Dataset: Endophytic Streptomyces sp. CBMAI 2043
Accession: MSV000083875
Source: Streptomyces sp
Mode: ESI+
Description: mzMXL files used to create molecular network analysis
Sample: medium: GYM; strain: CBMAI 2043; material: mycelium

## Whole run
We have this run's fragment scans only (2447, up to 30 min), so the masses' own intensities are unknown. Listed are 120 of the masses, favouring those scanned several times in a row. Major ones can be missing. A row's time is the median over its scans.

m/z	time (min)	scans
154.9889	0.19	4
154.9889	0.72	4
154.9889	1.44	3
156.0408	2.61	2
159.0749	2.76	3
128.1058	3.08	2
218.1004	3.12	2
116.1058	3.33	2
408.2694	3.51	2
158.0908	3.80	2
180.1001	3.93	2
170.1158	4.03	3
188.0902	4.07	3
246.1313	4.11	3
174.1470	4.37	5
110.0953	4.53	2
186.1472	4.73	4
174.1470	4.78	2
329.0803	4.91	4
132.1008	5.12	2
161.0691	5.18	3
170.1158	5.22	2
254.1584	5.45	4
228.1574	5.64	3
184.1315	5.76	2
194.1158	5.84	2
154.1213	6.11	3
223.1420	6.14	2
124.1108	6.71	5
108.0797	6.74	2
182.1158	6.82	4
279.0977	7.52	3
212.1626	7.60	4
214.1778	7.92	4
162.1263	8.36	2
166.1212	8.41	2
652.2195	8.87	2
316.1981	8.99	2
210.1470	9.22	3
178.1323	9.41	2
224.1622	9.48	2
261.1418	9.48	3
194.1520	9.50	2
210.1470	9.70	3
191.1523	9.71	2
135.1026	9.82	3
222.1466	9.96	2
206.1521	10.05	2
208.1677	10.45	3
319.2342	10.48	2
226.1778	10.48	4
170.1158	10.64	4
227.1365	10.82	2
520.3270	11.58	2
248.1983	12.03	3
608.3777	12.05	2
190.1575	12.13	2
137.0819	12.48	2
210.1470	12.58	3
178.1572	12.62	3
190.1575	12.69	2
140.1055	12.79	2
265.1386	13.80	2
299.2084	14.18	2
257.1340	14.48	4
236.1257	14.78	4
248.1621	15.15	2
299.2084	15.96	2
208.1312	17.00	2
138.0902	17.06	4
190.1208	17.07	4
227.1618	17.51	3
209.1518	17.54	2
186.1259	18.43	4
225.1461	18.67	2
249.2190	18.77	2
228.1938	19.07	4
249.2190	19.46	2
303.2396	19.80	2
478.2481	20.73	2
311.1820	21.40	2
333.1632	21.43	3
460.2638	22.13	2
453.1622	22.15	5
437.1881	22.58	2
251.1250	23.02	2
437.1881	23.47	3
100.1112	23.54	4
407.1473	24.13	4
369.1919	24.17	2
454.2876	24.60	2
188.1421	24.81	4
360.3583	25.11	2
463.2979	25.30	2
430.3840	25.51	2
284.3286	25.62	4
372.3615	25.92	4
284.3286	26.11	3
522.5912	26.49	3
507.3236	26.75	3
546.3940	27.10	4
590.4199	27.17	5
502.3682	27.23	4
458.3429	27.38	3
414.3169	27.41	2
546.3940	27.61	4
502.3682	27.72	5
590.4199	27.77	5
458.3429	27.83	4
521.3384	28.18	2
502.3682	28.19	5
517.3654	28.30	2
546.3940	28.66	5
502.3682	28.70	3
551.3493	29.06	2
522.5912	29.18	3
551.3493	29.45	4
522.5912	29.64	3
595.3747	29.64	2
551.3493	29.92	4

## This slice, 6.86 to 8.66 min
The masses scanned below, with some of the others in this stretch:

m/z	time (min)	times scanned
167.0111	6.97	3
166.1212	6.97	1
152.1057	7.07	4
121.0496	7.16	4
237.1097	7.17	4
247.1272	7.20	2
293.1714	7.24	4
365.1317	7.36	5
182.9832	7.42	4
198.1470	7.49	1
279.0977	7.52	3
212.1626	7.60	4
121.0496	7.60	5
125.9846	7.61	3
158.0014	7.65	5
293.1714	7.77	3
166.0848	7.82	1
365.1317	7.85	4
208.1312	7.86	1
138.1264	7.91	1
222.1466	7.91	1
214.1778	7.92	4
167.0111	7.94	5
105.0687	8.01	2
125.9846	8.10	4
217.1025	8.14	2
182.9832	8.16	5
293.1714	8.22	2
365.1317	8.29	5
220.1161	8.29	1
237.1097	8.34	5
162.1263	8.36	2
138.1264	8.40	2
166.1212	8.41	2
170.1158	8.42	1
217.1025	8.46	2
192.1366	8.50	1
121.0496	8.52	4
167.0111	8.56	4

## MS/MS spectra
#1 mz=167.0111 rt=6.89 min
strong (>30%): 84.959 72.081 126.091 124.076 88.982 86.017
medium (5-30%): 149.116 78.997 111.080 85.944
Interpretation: Likely inorganic or metal-containing ion. This scan alone may not settle the call. Estimated probability 0.78.

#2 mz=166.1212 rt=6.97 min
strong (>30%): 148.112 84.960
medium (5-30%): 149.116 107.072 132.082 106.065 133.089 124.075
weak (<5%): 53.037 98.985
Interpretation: The ion is C10H16NO+. Estimated probability 1.00. Class: Benzene and substituted derivatives.
Peaks:
148.112: C10H14N+ (H2O lost)
124.075: C7H10NO+ (C3H6 lost)
107.072: C7H9N+•
106.065: C7H8N+ (C3H8O lost)

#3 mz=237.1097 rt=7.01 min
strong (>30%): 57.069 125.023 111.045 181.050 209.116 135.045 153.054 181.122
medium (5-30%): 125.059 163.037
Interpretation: The ion is C13H17O4+. Estimated probability 0.99.
Peaks:
181.122: C11H17O2+ (C2O2 lost)
181.050: C9H9O4+ (C4H8 lost)
153.054: C8H9O3+ (C5H8O lost)
135.045: C8H7O2+
125.059: C7H9O2+
125.023: C6H5O3+
111.045: C6H7O2+

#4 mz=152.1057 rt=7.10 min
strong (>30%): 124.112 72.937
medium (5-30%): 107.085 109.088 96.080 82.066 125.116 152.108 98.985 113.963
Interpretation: C9H14NO+; most likely C9H13NO as [M+H]+. No structure assigned. Estimated probability 0.78.
Peaks:
152.108: precursor
124.112: C8H14N+ (CO lost)
107.085: C8H11+ (CH3NO lost)
96.080: C6H10N+ (C3H4O lost)
82.066: C5H8N+ (C4H6O lost)

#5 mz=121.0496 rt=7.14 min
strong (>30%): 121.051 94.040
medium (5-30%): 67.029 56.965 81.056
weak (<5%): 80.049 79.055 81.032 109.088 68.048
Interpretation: C5H5N4+; most likely C5H4N4 as [M+H]+. No structure assigned. This scan alone may not settle the call. Estimated probability 0.93.
Peaks:
121.051: precursor
94.040: C4H4N3+ (HCN lost)
67.029: C3H3N2+ (C2H2N2 lost)
Chance of each structure for C5H4N4 [M+H]+:
Purine, c1ncc2nc[nH]c2n1: 0.34
1H-pyrrolo[2,3-d]imidazol-5-imine, N=C1C=c2[nH]cnc2=N1: 0.05
2-(1H-azirin-2-yl)-1,3,5-triazine, C1=C(c2ncncn2)N1: 0.04
2,4,7,8-tetrazabicyclo[4.2.1]nona-1(8),2,4,6(9)-tetraene, C1=NC=Nc2cc1[nH]n2: 0.03
something else: 0.54

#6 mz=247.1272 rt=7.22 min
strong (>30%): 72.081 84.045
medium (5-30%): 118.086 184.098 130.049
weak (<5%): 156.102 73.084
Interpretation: Likely gamma-glutamylvaline, CC(C)C(NC(=O)CCC(N)C(=O)O)C(=O)O (C10H18N2O5, [M+H]+). Estimated probability 0.71. Class: Carboxylic acids and derivatives.
Peaks:
184.098: C9H14NO3+ (CH5NO2 lost)
156.102: C8H14NO2+ (C2H5NO3 lost)
130.049: C5H8NO3+
118.086: C5H12NO2+
84.045: C4H6NO+
72.081: C4H10N+ valine immonium
Chance of each structure for C10H18N2O5 [M+H]+:
gamma-glutamylvaline, CC(C)C(NC(=O)CCC(N)C(=O)O)C(=O)O: 0.71
2-amino-5-[[(1S)-1-carboxybutyl]amino]-5-oxopentanoic acid, CCCC(NC(=O)CCC(N)C(=O)O)C(=O)O: 0.04
something else: 0.25

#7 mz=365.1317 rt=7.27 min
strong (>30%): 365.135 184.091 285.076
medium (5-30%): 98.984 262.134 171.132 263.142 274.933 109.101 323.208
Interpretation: Ion formula probably C20H22NaO5+. This scan alone may not settle the call.

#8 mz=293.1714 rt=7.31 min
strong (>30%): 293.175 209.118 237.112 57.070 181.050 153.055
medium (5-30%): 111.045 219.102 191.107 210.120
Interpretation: Neutral losses: C4H8 to 237.112. Small ions: 111.045 C6H7O2+, 57.070 C4H9+. Formula candidates: C17H25O4+, score 0.37.

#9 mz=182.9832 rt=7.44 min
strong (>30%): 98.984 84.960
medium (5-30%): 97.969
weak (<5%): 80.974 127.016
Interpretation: Likely inorganic or metal-containing ion. Estimated probability 0.80.

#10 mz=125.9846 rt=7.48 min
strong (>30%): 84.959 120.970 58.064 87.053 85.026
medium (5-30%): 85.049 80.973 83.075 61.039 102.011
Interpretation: Unknown.

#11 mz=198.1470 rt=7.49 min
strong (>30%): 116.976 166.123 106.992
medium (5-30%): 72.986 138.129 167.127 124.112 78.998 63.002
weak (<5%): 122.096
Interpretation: The ion is C11H20NO2+. Much of the strong signal is not assigned to this ion.

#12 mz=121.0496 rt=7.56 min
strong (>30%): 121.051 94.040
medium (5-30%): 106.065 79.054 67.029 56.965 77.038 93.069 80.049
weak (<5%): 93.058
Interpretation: Ion formula probably C5H5N4+. The call may need more than this one scan.

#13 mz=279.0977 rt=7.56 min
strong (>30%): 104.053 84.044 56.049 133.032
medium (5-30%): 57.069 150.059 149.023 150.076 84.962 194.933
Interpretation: [M+H]+ of C10H18N2O5S; best candidate, uncertain: gamma-Glutamylmethionine, CSCCC(NC(=O)CCC(N)C(=O)O)C(=O)O. Estimated probability 0.54. Class: Carboxylic acids and derivatives.
Peaks:
150.076: C5H12NO4+
150.059: C5H12NO2S+
149.023: C8H5O3+
133.032: C5H9O2S+
104.053: C4H10NS+
84.044: C4H6NO+
57.069: C4H9+
56.049: C3H6N+
Chance of each structure for C10H18N2O5S [M+H]+:
gamma-Glutamylmethionine, CSCCC(NC(=O)CCC(N)C(=O)O)C(=O)O: 0.54
Met-Glu, CSCCC(N)C(=O)NC(CCC(=O)O)C(=O)O: 0.05
something else: 0.41

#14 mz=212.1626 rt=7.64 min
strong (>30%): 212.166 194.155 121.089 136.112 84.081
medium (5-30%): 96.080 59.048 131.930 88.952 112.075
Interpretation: The ion is C12H22NO2+. Estimated probability 1.00.
Peaks:
212.166: precursor
194.155: C12H20NO+ (H2O lost)
136.112: C9H14N+ (C3H8O2 lost)
121.089: C8H11N+•
112.075: C6H10NO+
96.080: C6H10N+
84.081: C5H10N+
59.048: C3H7O+

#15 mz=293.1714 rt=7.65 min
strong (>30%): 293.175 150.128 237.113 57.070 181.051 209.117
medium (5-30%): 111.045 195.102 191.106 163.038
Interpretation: Neutral losses: C4H8 to 237.113. Small ions: 111.045 C6H7O2+, 57.070 C4H9+.

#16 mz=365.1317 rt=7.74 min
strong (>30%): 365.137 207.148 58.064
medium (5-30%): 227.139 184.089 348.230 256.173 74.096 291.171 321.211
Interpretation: Small ions: 74.096 C4H12N+, 58.064 C3H8N+.

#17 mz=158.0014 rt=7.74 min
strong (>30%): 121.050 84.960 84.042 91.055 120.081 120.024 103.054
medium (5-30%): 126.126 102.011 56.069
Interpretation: Not annotated.

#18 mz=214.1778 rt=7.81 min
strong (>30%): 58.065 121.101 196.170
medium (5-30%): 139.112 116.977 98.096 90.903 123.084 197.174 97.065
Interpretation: C12H24NO2+; most likely C12H23NO2 as [M+H]+. No structure assigned. Estimated probability 0.83.
Peaks:
196.170: C12H22NO+ (H2O lost)
139.112: C9H15O+ (C3H9NO lost)
121.101: C9H13+
98.096: C6H12N+
97.065: C6H9O+
58.065: C3H8N+

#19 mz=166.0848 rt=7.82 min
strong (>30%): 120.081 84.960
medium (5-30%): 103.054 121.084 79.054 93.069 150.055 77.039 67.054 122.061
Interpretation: Likely Phenylalanine, NC(Cc1ccccc1)C(=O)O (C9H11NO2, [M+H]+). Estimated probability 0.80.
Peaks:
150.055: C8H8NO2+ (CH4 lost)
122.061: C7H8NO+ (C2H4O lost)
120.081: C8H10N+ phenylalanine immonium
103.054: C8H7+ (CH5NO2 lost)
79.054: C6H7+ (C3H5NO2 lost)
77.039: C6H5+ phenyl
67.054: C5H7+ (C4H5NO2 lost)
Chance of each structure for C9H11NO2 [M+H]+:
Phenylalanine, NC(Cc1ccccc1)C(=O)O: 0.80
something else: 0.20

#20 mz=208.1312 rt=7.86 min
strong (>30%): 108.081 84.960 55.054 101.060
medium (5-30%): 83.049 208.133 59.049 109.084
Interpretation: The ion is C12H18NO2+. Estimated probability 0.99.
Peaks:
208.133: precursor
108.081: C7H10N+
101.060: C5H9O2+
83.049: C5H7O+
59.049: C3H7O+
55.054: C4H7+

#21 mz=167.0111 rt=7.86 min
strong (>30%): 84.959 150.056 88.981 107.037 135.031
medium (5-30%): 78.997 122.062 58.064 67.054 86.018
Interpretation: Unknown.

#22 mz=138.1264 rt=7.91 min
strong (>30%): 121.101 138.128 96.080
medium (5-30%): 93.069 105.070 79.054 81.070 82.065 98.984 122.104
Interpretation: The ion is C9H16N+. Estimated probability 1.00.
Peaks:
138.128: precursor
121.101: C9H13+ (NH3 lost)
96.080: C6H10N+ (C3H6 lost)
93.069: C7H9+ (C2H7N lost)
82.065: C5H8N+ (C4H8 lost)
81.070: C6H9+ (C3H7N lost)
79.054: C6H7+ (C3H9N lost)

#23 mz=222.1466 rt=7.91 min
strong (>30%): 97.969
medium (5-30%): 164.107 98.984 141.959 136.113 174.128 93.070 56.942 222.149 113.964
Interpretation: Ion formula probably C13H20NO2+. Much of the strong signal is not assigned to this ion.

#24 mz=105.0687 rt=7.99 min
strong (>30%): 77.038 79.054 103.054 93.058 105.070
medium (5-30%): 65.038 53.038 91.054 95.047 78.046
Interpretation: The ion is C8H9+. Possibly formed in the source. Estimated probability 0.91.
Peaks:
105.070: precursor
91.054: C7H7+ (CH2 lost)
79.054: C6H7+ (C2H2 lost)
78.046: C6H6+•
77.038: C6H5+ (C2H4 lost)
65.038: C5H5+ (C3H4 lost)

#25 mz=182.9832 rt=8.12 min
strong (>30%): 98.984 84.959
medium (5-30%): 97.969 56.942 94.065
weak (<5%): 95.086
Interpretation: Likely inorganic or metal-containing ion. Estimated probability 0.80.

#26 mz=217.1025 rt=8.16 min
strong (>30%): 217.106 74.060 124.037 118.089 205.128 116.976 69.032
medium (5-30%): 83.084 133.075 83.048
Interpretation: Unassigned.

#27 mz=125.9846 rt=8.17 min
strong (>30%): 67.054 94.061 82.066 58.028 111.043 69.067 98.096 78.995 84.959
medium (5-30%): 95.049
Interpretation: Not annotated.

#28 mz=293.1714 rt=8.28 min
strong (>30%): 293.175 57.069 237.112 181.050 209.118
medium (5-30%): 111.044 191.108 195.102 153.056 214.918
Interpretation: Neutral losses: C4H8 to 237.112. Formula candidates: C17H25O4+, score 0.53. Top candidate: [M+H]+ of C17H24O4. Under C17H25O4+: fragment formulas: 237.112 C13H17O4+, 209.118 C12H17O3+, 195.102 C11H15O3+, 191.108 C12H15O2+, 181.050 C9H9O4+, 111.044 C6H7O2+, 57.069 C4H9+.

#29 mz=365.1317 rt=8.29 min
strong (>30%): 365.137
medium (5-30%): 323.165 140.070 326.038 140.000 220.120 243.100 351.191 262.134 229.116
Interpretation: No annotation.

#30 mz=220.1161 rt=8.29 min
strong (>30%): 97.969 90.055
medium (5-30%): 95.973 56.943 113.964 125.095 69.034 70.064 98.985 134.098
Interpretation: Ion formula probably C9H18NO5+. Much of the strong signal is not assigned to this ion.

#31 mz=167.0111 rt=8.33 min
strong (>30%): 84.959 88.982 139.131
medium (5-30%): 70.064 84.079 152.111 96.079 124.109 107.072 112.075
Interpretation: Likely inorganic or metal-containing ion. This scan alone may not settle the call. Estimated probability 0.78.

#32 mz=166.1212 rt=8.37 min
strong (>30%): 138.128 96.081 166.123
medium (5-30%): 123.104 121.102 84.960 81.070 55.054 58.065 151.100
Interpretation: The ion is C10H16NO+. Estimated probability 1.00.
Peaks:
166.123: precursor
151.100: C9H13NO+•
138.128: C9H16N+ (CO lost)
121.102: C9H13+ (CH3NO lost)
96.081: C6H10N+ (C4H6O lost)
81.070: C6H9+ (C4H7NO lost)
58.065: C3H8N+
55.054: C4H7+

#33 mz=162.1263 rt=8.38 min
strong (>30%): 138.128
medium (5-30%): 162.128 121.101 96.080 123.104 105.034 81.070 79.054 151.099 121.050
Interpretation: The ion is C11H16N+.

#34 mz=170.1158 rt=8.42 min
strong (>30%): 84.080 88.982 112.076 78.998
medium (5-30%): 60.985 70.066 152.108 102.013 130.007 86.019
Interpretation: C9H16NO2+; most likely C9H15NO2 as [M+H]+. No structure assigned. Estimated probability 0.79.
Peaks:
152.108: C9H14NO+ (H2O lost)
112.076: C6H10NO+ (C3H6O lost)
84.080: C5H10N+ (C4H6O2 lost)
70.066: C4H8N+

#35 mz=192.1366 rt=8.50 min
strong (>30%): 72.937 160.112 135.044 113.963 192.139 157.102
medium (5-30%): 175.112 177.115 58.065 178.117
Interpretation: C12H18NO+; most likely C12H17NO as [M+H]+. No structure assigned. Much of the strong signal is not assigned to this ion.

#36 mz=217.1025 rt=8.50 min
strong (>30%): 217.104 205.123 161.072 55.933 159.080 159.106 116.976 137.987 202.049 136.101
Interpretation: No confident match or formula.

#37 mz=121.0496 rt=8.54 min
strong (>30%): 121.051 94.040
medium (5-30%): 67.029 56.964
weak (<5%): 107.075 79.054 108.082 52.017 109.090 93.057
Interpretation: C5H5N4+; most likely C5H4N4 as [M+H]+. No structure assigned. The call may need more than this one scan. Estimated probability 0.70.
Peaks:
121.051: precursor
94.040: C4H4N3+ (HCN lost)
67.029: C3H3N2+ (C2H2N2 lost)
Chance of each structure for C5H4N4 [M+H]+:
Purine, c1ncc2nc[nH]c2n1: 0.51
something else: 0.49

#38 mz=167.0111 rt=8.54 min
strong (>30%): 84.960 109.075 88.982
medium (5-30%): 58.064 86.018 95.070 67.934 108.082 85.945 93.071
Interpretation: Likely inorganic or metal-containing ion. This scan alone may not settle the call. Estimated probability 0.78.

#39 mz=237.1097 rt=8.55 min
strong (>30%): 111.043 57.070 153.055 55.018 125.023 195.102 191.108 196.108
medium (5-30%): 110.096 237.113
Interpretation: The ion is C13H17O4+.

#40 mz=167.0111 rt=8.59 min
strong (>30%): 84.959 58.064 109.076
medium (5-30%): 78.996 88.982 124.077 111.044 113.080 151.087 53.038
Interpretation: Likely inorganic or metal-containing ion. This scan alone may not settle the call. Estimated probability 0.78.

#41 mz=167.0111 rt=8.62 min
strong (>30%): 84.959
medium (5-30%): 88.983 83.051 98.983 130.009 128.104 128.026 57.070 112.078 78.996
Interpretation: Likely inorganic or metal-containing ion. This scan alone may not settle the call. Estimated probability 0.77.

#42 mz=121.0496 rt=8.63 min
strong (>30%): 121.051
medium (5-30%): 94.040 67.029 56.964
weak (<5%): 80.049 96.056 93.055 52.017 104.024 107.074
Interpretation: C5H5N4+; most likely C5H4N4 as [M+H]+. No structure assigned. The call may need more than this one scan. Estimated probability 0.70.
Peaks:
121.051: precursor
94.040: C4H4N3+ (HCN lost)
67.029: C3H3N2+ (C2H2N2 lost)
Chance of each structure for C5H4N4 [M+H]+:
Purine, c1ncc2nc[nH]c2n1: 0.51
something else: 0.49

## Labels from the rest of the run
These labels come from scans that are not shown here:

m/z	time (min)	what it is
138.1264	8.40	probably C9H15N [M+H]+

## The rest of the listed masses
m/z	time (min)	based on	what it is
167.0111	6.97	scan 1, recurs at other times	probably an inorganic or metal-containing ion (perhaps background, or a peak's tail)
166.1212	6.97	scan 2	C10H16NO+
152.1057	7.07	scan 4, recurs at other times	probably C9H13NO [M+H]+ (perhaps background, or a peak's tail)
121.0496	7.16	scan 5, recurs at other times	probably C5H4N4 [M+H]+ (perhaps background, or a peak's tail)
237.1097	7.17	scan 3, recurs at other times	C13H17O4+ (perhaps background, or a peak's tail)
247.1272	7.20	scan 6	likely gamma-glutamylvaline, C10H18N2O5 [M+H]+
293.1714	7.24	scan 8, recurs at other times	unknown (perhaps background, or a peak's tail)
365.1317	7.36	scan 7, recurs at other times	tentatively C20H22NaO5+ (perhaps background, or a peak's tail)
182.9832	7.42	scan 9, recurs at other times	probably an inorganic or metal-containing ion (perhaps background, or a peak's tail)
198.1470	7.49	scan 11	probably C11H20NO2+ (the spectrum may be mixed)
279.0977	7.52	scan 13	tentatively gamma-Glutamylmethionine, C10H18N2O5S [M+H]+
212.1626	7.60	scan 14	C12H22NO2+
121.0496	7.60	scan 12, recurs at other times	tentatively C5H5N4+ (perhaps background, or a peak's tail)
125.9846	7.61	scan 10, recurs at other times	unknown (perhaps background, or a peak's tail)
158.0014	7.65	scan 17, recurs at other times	unknown (perhaps background, or a peak's tail)
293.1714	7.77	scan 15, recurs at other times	unknown (perhaps background, or a peak's tail)
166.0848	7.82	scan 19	likely Phenylalanine, C9H11NO2 [M+H]+
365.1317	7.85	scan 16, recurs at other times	unknown (perhaps background, or a peak's tail)
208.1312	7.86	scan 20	C12H18NO2+
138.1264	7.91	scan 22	C9H16N+
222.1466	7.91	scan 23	tentatively C13H20NO2+ (the spectrum may be mixed)
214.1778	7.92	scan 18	probably C12H23NO2 [M+H]+
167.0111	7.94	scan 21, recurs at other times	unknown (perhaps background, or a peak's tail)
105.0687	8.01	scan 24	probably C8H9+
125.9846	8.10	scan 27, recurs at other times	unknown (perhaps background, or a peak's tail)
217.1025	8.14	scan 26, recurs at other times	unknown (perhaps background, or a peak's tail)
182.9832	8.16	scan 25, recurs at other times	probably an inorganic or metal-containing ion (perhaps background, or a peak's tail)
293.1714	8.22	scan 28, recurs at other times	unknown (perhaps background, or a peak's tail)
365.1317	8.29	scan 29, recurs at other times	unknown (perhaps background, or a peak's tail)
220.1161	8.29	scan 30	tentatively C9H18NO5+ (the spectrum may be mixed)
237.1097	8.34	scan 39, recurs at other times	probably C13H17O4+ (perhaps background, or a peak's tail)
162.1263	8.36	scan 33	probably C11H16N+
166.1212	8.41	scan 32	C10H16NO+
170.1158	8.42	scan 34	probably C9H15NO2 [M+H]+
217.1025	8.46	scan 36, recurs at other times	unknown (perhaps background, or a peak's tail)
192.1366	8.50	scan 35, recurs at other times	probably C12H17NO [M+H]+ (the spectrum may be mixed) (perhaps background, or a peak's tail)
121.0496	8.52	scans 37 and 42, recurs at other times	probably C5H4N4 [M+H]+ (perhaps background, or a peak's tail)
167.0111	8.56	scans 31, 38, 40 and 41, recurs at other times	probably an inorganic or metal-containing ion (perhaps background, or a peak's tail)